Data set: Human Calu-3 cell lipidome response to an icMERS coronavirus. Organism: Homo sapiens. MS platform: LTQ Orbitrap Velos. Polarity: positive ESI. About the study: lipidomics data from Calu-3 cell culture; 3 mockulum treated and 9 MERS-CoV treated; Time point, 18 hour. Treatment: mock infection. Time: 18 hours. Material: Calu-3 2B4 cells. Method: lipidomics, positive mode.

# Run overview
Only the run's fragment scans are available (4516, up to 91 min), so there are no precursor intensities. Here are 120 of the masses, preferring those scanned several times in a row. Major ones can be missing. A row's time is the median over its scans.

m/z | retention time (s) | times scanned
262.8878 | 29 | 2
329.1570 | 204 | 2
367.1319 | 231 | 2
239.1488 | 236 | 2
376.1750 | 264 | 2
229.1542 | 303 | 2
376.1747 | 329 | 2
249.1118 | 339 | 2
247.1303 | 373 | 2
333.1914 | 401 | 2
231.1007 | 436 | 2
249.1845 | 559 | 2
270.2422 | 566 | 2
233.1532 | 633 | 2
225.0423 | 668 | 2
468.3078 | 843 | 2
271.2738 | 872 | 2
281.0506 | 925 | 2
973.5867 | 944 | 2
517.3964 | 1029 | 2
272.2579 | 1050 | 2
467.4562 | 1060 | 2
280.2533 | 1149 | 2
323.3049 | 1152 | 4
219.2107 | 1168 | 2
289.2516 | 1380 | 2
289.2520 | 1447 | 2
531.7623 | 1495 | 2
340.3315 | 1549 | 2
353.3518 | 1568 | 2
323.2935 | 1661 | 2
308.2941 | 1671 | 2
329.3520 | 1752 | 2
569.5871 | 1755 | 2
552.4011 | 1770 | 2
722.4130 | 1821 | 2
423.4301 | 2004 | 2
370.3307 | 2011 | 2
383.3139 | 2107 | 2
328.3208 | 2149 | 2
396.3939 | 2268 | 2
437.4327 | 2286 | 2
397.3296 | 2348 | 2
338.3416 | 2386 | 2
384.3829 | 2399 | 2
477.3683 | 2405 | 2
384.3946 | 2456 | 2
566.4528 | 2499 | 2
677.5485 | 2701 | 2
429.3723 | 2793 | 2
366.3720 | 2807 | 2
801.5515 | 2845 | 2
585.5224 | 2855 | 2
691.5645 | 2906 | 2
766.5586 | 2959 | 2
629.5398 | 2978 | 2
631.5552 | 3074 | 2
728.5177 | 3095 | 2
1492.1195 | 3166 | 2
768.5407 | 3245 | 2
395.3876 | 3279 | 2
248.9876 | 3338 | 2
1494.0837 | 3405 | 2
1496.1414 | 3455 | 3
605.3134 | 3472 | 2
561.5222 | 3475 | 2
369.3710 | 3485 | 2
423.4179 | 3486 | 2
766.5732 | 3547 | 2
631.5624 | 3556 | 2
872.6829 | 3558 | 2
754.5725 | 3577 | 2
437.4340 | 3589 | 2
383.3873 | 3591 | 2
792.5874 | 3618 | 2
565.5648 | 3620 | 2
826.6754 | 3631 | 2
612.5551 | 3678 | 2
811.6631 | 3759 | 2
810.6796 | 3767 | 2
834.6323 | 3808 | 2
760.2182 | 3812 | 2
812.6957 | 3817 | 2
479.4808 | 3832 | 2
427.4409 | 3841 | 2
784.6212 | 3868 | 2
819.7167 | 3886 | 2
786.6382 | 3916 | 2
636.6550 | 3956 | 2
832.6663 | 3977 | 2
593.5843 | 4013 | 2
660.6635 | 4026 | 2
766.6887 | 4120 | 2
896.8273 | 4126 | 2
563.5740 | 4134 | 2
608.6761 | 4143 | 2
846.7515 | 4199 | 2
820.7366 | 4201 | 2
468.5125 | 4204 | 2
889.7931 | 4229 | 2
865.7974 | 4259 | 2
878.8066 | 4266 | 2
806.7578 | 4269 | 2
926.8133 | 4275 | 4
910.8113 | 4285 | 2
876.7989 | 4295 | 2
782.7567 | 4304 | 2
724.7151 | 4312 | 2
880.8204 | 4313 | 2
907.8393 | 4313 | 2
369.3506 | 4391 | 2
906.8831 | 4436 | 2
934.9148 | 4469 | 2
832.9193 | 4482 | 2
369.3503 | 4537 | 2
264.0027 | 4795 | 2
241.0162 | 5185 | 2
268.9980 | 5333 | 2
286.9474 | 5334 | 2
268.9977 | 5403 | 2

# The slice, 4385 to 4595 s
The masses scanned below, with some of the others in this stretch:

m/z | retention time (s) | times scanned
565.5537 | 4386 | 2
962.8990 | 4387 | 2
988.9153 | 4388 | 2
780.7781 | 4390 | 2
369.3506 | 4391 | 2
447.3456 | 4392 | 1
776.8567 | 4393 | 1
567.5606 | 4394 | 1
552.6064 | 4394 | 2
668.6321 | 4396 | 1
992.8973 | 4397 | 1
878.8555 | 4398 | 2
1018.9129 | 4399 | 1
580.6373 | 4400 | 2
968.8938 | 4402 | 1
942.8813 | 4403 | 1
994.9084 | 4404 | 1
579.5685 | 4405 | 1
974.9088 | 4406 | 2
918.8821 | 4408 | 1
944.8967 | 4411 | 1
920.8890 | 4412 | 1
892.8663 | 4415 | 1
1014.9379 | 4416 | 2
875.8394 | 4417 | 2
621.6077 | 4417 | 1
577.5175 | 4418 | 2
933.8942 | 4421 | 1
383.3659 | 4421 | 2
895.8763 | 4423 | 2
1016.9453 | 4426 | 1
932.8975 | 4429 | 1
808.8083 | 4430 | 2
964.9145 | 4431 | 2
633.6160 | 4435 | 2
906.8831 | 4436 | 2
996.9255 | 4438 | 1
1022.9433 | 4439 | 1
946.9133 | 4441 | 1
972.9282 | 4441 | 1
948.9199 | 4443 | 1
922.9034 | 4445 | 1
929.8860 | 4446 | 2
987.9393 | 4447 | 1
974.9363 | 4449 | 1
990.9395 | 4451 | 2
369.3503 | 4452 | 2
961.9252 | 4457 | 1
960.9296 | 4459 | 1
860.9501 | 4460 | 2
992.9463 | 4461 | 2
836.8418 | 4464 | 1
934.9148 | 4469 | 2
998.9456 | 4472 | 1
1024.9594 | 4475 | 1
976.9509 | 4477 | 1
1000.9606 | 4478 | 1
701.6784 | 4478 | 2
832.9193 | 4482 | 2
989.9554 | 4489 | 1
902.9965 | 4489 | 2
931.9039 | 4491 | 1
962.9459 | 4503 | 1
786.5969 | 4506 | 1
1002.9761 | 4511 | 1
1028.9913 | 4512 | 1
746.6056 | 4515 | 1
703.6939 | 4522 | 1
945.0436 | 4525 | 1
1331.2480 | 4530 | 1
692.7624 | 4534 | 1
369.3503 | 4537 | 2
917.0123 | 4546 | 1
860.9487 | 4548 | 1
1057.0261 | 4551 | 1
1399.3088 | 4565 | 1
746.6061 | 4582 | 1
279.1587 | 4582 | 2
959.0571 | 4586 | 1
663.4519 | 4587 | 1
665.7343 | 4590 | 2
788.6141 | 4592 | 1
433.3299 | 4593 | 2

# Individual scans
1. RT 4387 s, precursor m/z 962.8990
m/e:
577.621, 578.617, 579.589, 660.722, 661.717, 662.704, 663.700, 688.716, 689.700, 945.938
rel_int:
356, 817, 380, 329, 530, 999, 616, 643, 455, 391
Composition C61H118NO6+; not identified further. The selected precursor is its M+2 isotope peak.

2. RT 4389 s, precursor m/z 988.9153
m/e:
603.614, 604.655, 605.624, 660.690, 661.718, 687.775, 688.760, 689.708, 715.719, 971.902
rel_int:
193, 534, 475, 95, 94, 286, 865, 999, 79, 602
Tentative composition C63H120NO6+. The selected precursor is its M+2 isotope peak.

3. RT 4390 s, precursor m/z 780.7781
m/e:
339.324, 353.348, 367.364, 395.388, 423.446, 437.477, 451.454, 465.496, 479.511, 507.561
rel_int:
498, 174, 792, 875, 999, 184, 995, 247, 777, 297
Tentative composition C50H102NO4+. A better scan would help confirm this.

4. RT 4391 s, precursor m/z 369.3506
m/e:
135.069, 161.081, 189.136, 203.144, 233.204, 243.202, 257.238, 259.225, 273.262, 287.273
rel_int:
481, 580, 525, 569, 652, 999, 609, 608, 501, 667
Tentative composition C27H45+. A better scan would help confirm this. Some main peaks are unassigned, so the spectrum may be mixed.

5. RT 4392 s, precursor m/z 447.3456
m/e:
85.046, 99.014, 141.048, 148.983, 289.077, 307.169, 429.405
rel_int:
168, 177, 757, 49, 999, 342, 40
Tentative composition C28H47O4+. A better scan would help confirm this. Some main peaks are unassigned, so the spectrum may be mixed.

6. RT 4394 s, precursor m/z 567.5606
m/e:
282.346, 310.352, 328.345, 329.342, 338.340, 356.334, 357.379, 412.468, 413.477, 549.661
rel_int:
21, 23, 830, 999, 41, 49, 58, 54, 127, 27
Tentative composition C39H71N2+. A better scan would help confirm this. Some main peaks are unassigned, so the spectrum may be mixed.

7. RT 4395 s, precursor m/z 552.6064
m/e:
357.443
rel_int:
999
Tentative composition C37H78NO+.

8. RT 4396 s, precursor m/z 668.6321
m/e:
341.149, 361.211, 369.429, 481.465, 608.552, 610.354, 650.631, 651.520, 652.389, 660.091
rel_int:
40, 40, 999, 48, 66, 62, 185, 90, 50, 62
Composition C45H82NO2+; not identified further. A better scan would help confirm this.

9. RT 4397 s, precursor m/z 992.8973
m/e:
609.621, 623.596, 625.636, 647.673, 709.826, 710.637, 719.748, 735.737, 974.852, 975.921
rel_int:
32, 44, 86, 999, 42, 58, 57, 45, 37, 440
Tentative composition C65H118NO5+. A better scan would help confirm this.

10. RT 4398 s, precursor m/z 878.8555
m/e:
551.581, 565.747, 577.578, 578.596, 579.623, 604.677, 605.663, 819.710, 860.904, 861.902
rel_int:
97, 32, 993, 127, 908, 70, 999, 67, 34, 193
Tentative composition C56H112NO5+. A better scan would help confirm this.

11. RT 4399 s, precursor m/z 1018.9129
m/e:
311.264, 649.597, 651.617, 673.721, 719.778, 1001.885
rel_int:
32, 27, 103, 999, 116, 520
Tentative composition C67H120NO5+.
Annotated peaks: m/z 673.721 C47H93O+; m/z 1001.885 C67H117O5+

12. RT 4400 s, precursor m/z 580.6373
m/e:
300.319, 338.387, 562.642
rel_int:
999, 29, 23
Composition C39H82NO+; not identified further. A better scan would help confirm this. Some main peaks are unassigned, so the spectrum may be mixed.

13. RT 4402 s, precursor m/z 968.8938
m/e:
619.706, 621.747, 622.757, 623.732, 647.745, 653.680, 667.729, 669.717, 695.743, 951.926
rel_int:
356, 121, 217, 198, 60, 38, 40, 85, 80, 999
Tentative composition C63H118NO5+. A better scan would help confirm this. Some main peaks are unassigned, so the spectrum may be mixed.

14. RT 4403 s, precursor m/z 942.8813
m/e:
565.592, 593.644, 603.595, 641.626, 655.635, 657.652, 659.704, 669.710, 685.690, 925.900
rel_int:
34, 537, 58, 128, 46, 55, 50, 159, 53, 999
Tentative composition C61H116NO5+. A better scan would help confirm this. Some main peaks are unassigned, so the spectrum may be mixed.

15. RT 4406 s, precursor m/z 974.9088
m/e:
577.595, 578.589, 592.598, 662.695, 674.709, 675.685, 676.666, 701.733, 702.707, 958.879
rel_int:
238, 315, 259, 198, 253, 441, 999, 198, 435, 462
Tentative composition C62H120NO6+.

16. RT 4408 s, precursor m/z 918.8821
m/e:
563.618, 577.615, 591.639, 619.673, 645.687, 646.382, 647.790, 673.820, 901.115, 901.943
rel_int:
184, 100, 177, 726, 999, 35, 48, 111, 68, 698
Tentative composition C59H116NO5+.
Annotated peaks: m/z 619.673 C43H87O+; m/z 645.687 C45H89O+

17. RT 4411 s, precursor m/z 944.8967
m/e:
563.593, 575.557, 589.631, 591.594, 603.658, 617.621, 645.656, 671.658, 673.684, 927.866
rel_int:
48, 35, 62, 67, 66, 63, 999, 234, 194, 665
Tentative composition C61H118NO5+. A better scan would help confirm this. (p = 0.72).
Annotated peaks: m/z 617.621 C42H81O2+; m/z 645.656 C44H85O2+; m/z 671.658 C45H85NO2+•; m/z 673.684 C46H89O2+

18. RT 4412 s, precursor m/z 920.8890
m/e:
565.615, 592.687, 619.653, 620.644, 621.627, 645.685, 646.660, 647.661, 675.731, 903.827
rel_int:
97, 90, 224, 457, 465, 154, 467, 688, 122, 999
Tentative composition C59H116NO5+. The selected precursor is its M+2 isotope peak.

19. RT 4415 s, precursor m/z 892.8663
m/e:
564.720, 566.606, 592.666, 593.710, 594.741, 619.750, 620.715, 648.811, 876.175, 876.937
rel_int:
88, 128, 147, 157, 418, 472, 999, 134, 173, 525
Tentative composition C57H114NO5+. A better scan would help confirm this.

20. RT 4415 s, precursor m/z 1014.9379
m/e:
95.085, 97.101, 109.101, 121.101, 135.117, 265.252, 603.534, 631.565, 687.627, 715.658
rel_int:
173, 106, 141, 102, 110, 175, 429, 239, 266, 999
[M+NH4]+ of TG 62:3, C65H120O6 (rule-based lipid annotation).
Annotated peaks: m/z 95.085 C7H11+; m/z 97.101 C7H13+; m/z 109.101 C8H13+; m/z 121.101 C9H13+; m/z 135.117 C10H15+; m/z 265.252 C18H33O+; m/z 603.534 C39H71O4+; m/z 631.565 C41H75O4+; m/z 687.627 C45H83O4+; m/z 715.658 C47H87O4+

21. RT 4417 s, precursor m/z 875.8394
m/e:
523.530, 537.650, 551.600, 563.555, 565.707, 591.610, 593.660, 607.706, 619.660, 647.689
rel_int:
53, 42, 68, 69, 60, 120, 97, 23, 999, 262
Tentative composition C57H111O5+. A better scan would help confirm this.

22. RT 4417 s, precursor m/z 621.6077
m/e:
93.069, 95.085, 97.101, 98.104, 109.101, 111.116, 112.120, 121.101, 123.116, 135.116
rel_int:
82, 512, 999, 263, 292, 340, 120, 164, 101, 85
By mass alone: 123.116 C9H15+, 121.101 C9H13+, 111.116 C8H15+, 109.101 C8H13+, 97.101 C7H13+, 95.085 C7H11+. Formula candidates: C43H77N2+, score 0.36.

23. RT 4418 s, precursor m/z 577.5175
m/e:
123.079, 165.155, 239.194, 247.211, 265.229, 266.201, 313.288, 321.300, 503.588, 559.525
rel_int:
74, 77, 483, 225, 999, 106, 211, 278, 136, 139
Composition C37H69O4+; not identified further. A better scan would help confirm this.

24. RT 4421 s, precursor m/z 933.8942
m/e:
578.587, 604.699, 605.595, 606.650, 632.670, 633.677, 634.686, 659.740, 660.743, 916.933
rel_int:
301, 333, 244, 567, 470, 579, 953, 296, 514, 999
Tentative composition C59H117N2O5+. A better scan would help confirm this.

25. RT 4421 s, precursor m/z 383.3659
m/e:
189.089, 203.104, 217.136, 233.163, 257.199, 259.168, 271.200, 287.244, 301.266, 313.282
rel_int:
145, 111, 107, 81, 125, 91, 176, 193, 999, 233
Composition C28H47+; not identified further. A better scan would help confirm this. Some main peaks are unassigned, so the spectrum may be mixed.

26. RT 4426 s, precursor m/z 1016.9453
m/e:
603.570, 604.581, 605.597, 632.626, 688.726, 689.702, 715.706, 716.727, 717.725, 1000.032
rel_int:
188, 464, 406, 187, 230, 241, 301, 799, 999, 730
Tentative composition C65H124NO6+. The selected precursor is its M+2 isotope peak.

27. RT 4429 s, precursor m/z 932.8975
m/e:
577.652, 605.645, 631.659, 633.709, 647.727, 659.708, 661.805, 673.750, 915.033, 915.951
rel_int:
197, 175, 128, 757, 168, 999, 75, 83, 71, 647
Tentative composition C60H118NO5+.
Annotated peaks: m/z 659.708 C46H91O+

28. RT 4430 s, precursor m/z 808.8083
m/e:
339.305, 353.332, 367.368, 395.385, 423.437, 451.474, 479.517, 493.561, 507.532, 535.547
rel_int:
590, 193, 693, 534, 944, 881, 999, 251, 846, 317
Tentative composition C52H106NO4+. A better scan would help confirm this.

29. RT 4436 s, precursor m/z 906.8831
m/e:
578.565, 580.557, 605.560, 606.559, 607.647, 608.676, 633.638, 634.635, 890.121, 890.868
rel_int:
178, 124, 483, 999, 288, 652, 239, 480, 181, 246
Tentative composition C58H116NO5+.

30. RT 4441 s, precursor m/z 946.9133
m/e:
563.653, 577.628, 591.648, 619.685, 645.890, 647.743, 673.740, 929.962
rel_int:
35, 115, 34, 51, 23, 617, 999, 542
Tentative composition C61H120NO5+. A better scan would help confirm this.

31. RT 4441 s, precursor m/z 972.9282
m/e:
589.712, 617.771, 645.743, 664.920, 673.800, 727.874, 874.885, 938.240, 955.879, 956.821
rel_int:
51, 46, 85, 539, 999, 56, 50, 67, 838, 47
Tentative composition C63H122NO5+. A better scan would help confirm this.

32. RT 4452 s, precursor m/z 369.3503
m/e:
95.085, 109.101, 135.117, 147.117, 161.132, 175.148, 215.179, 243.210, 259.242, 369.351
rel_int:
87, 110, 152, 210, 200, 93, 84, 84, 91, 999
Composition C27H45+; not identified further. (p = 1.00).
Annotated peaks: m/z 95.085 C7H11+; m/z 109.101 C8H13+; m/z 135.117 C10H15+; m/z 147.117 C11H15+; m/z 161.132 C12H17+; m/z 175.148 C13H19+; m/z 215.179 C16H23+; m/z 243.210 C18H27+; m/z 259.242 C19H31+; m/z 369.351 C27H45+ (precursor)

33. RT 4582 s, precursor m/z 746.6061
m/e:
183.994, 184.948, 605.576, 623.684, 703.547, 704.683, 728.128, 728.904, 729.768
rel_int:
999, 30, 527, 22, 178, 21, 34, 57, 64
Formula candidates: C42H85NO7P+, score 0.23.

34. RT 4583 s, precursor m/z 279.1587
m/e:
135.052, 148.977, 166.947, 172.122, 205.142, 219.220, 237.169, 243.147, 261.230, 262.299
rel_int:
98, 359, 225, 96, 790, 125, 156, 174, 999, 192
Tentative composition C16H23O4+. A better scan would help confirm this. Some main peaks are unassigned, so the spectrum may be mixed.

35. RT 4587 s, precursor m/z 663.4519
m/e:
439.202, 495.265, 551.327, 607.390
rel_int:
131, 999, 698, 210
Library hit: Tris(2,4-di-tert-butylphenyl)phosphate; C42H63O4P; [M+H]+; CC(C)(C)c1ccc(OP(=O)(Oc2ccc(C(C)(C)C)cc2C(C)(C)C)Oc2ccc(C(C)(C)C)cc2C(C)(C)C)c(C(C)(C)C)c1.
Annotated peaks: m/z 439.202 C26H32O4P+; m/z 495.265 C30H40O4P+; m/z 551.327 C34H48O4P+; m/z 607.390 C38H56O4P+

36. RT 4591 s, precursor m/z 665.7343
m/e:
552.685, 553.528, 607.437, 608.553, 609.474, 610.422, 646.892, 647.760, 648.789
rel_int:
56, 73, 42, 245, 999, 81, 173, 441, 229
Reads as inorganic or metal-containing ion. (p = 0.65)

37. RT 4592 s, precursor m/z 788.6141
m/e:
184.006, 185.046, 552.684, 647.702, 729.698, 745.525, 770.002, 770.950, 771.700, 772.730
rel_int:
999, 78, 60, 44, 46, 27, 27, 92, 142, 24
Tentative composition C44H87NO8P+. (p = 0.64) Likely class: Glycerophospholipids.

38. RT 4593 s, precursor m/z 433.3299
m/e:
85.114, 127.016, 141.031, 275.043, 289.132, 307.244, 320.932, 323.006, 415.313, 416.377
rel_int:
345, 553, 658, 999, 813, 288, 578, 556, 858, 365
Tentative composition C27H45O4+. Some main peaks are unassigned, so the spectrum may be mixed.

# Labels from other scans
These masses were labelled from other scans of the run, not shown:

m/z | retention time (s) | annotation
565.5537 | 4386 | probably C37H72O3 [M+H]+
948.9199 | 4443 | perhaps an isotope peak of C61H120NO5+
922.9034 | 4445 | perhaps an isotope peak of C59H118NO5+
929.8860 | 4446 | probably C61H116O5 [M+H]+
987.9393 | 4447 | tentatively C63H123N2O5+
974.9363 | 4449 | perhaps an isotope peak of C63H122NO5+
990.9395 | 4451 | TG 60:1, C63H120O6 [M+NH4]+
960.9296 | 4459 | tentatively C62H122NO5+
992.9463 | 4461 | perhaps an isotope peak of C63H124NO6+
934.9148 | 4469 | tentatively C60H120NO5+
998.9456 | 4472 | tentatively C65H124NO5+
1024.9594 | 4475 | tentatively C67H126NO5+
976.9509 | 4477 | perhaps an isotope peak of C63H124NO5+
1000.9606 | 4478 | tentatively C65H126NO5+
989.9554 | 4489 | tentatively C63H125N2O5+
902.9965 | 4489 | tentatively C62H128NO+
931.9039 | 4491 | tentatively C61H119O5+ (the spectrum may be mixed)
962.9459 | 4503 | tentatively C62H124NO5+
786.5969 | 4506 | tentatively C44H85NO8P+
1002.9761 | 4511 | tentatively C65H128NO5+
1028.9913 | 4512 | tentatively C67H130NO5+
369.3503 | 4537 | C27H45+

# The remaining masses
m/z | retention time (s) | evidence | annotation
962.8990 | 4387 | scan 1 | perhaps an isotope peak of C61H118NO6+
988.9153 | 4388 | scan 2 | perhaps an isotope peak of C63H120NO6+
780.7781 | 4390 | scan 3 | tentatively C50H102NO4+
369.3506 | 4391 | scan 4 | tentatively C27H45+ (the spectrum may be mixed)
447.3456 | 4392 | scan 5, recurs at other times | tentatively C28H47O4+ (the spectrum may be mixed) (perhaps background, or a peak's tail)
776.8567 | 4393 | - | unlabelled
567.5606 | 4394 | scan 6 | tentatively C39H71N2+ (the spectrum may be mixed)
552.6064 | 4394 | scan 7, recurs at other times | tentatively C37H78NO+ (perhaps background, or a peak's tail)
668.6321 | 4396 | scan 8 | probably C45H82NO2+
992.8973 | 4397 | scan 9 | tentatively C65H118NO5+
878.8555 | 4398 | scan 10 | tentatively C56H112NO5+
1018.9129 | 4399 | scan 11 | tentatively C67H120NO5+
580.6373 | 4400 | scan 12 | probably C39H82NO+ (the spectrum may be mixed)
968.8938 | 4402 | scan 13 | tentatively C63H118NO5+ (the spectrum may be mixed)
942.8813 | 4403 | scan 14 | tentatively C61H116NO5+ (the spectrum may be mixed)
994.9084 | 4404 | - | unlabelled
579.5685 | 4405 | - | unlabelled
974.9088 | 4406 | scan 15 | tentatively C62H120NO6+
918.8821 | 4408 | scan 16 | tentatively C59H116NO5+
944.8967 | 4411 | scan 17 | tentatively C61H118NO5+
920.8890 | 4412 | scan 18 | perhaps an isotope peak of C59H116NO5+
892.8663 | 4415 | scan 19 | tentatively C57H114NO5+
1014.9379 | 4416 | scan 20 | TG 62:3, C65H120O6 [M+NH4]+
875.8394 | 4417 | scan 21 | tentatively C57H111O5+
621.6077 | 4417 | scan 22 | unlabelled
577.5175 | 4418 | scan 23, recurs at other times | probably C37H69O4+ (perhaps background, or a peak's tail)
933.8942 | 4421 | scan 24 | tentatively C59H117N2O5+
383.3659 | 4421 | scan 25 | probably C28H47+ (the spectrum may be mixed)
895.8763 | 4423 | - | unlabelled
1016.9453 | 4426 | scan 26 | perhaps an isotope peak of C65H124NO6+
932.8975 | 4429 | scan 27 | tentatively C60H118NO5+
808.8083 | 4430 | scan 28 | tentatively C52H106NO4+
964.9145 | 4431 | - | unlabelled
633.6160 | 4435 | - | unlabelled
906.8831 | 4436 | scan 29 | tentatively C58H116NO5+
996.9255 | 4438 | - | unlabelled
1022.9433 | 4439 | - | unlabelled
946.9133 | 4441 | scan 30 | tentatively C61H120NO5+
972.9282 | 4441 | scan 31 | tentatively C63H122NO5+
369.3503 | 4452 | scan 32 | C27H45+
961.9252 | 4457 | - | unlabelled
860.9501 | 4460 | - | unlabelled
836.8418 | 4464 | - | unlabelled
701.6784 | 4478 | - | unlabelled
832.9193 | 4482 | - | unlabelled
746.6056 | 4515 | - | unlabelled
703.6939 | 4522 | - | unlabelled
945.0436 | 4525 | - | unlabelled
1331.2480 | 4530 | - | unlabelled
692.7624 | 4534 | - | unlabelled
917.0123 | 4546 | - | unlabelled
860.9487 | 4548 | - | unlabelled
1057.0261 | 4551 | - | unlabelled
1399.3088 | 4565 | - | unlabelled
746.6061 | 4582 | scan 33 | unlabelled
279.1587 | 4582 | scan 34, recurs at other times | tentatively C16H23O4+ (the spectrum may be mixed) (perhaps background, or a peak's tail)
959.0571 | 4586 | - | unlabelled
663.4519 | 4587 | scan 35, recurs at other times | putatively Tris(2,4-di-tert-butylphenyl)phosphate, C42H63O4P [M+H]+, usually a lab contaminant (perhaps background, or a peak's tail)
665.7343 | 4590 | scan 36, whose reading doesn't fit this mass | unlabelled
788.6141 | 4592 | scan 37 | tentatively C44H87NO8P+
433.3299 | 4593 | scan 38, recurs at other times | tentatively C27H45O4+ (the spectrum may be mixed) (perhaps background, or a peak's tail)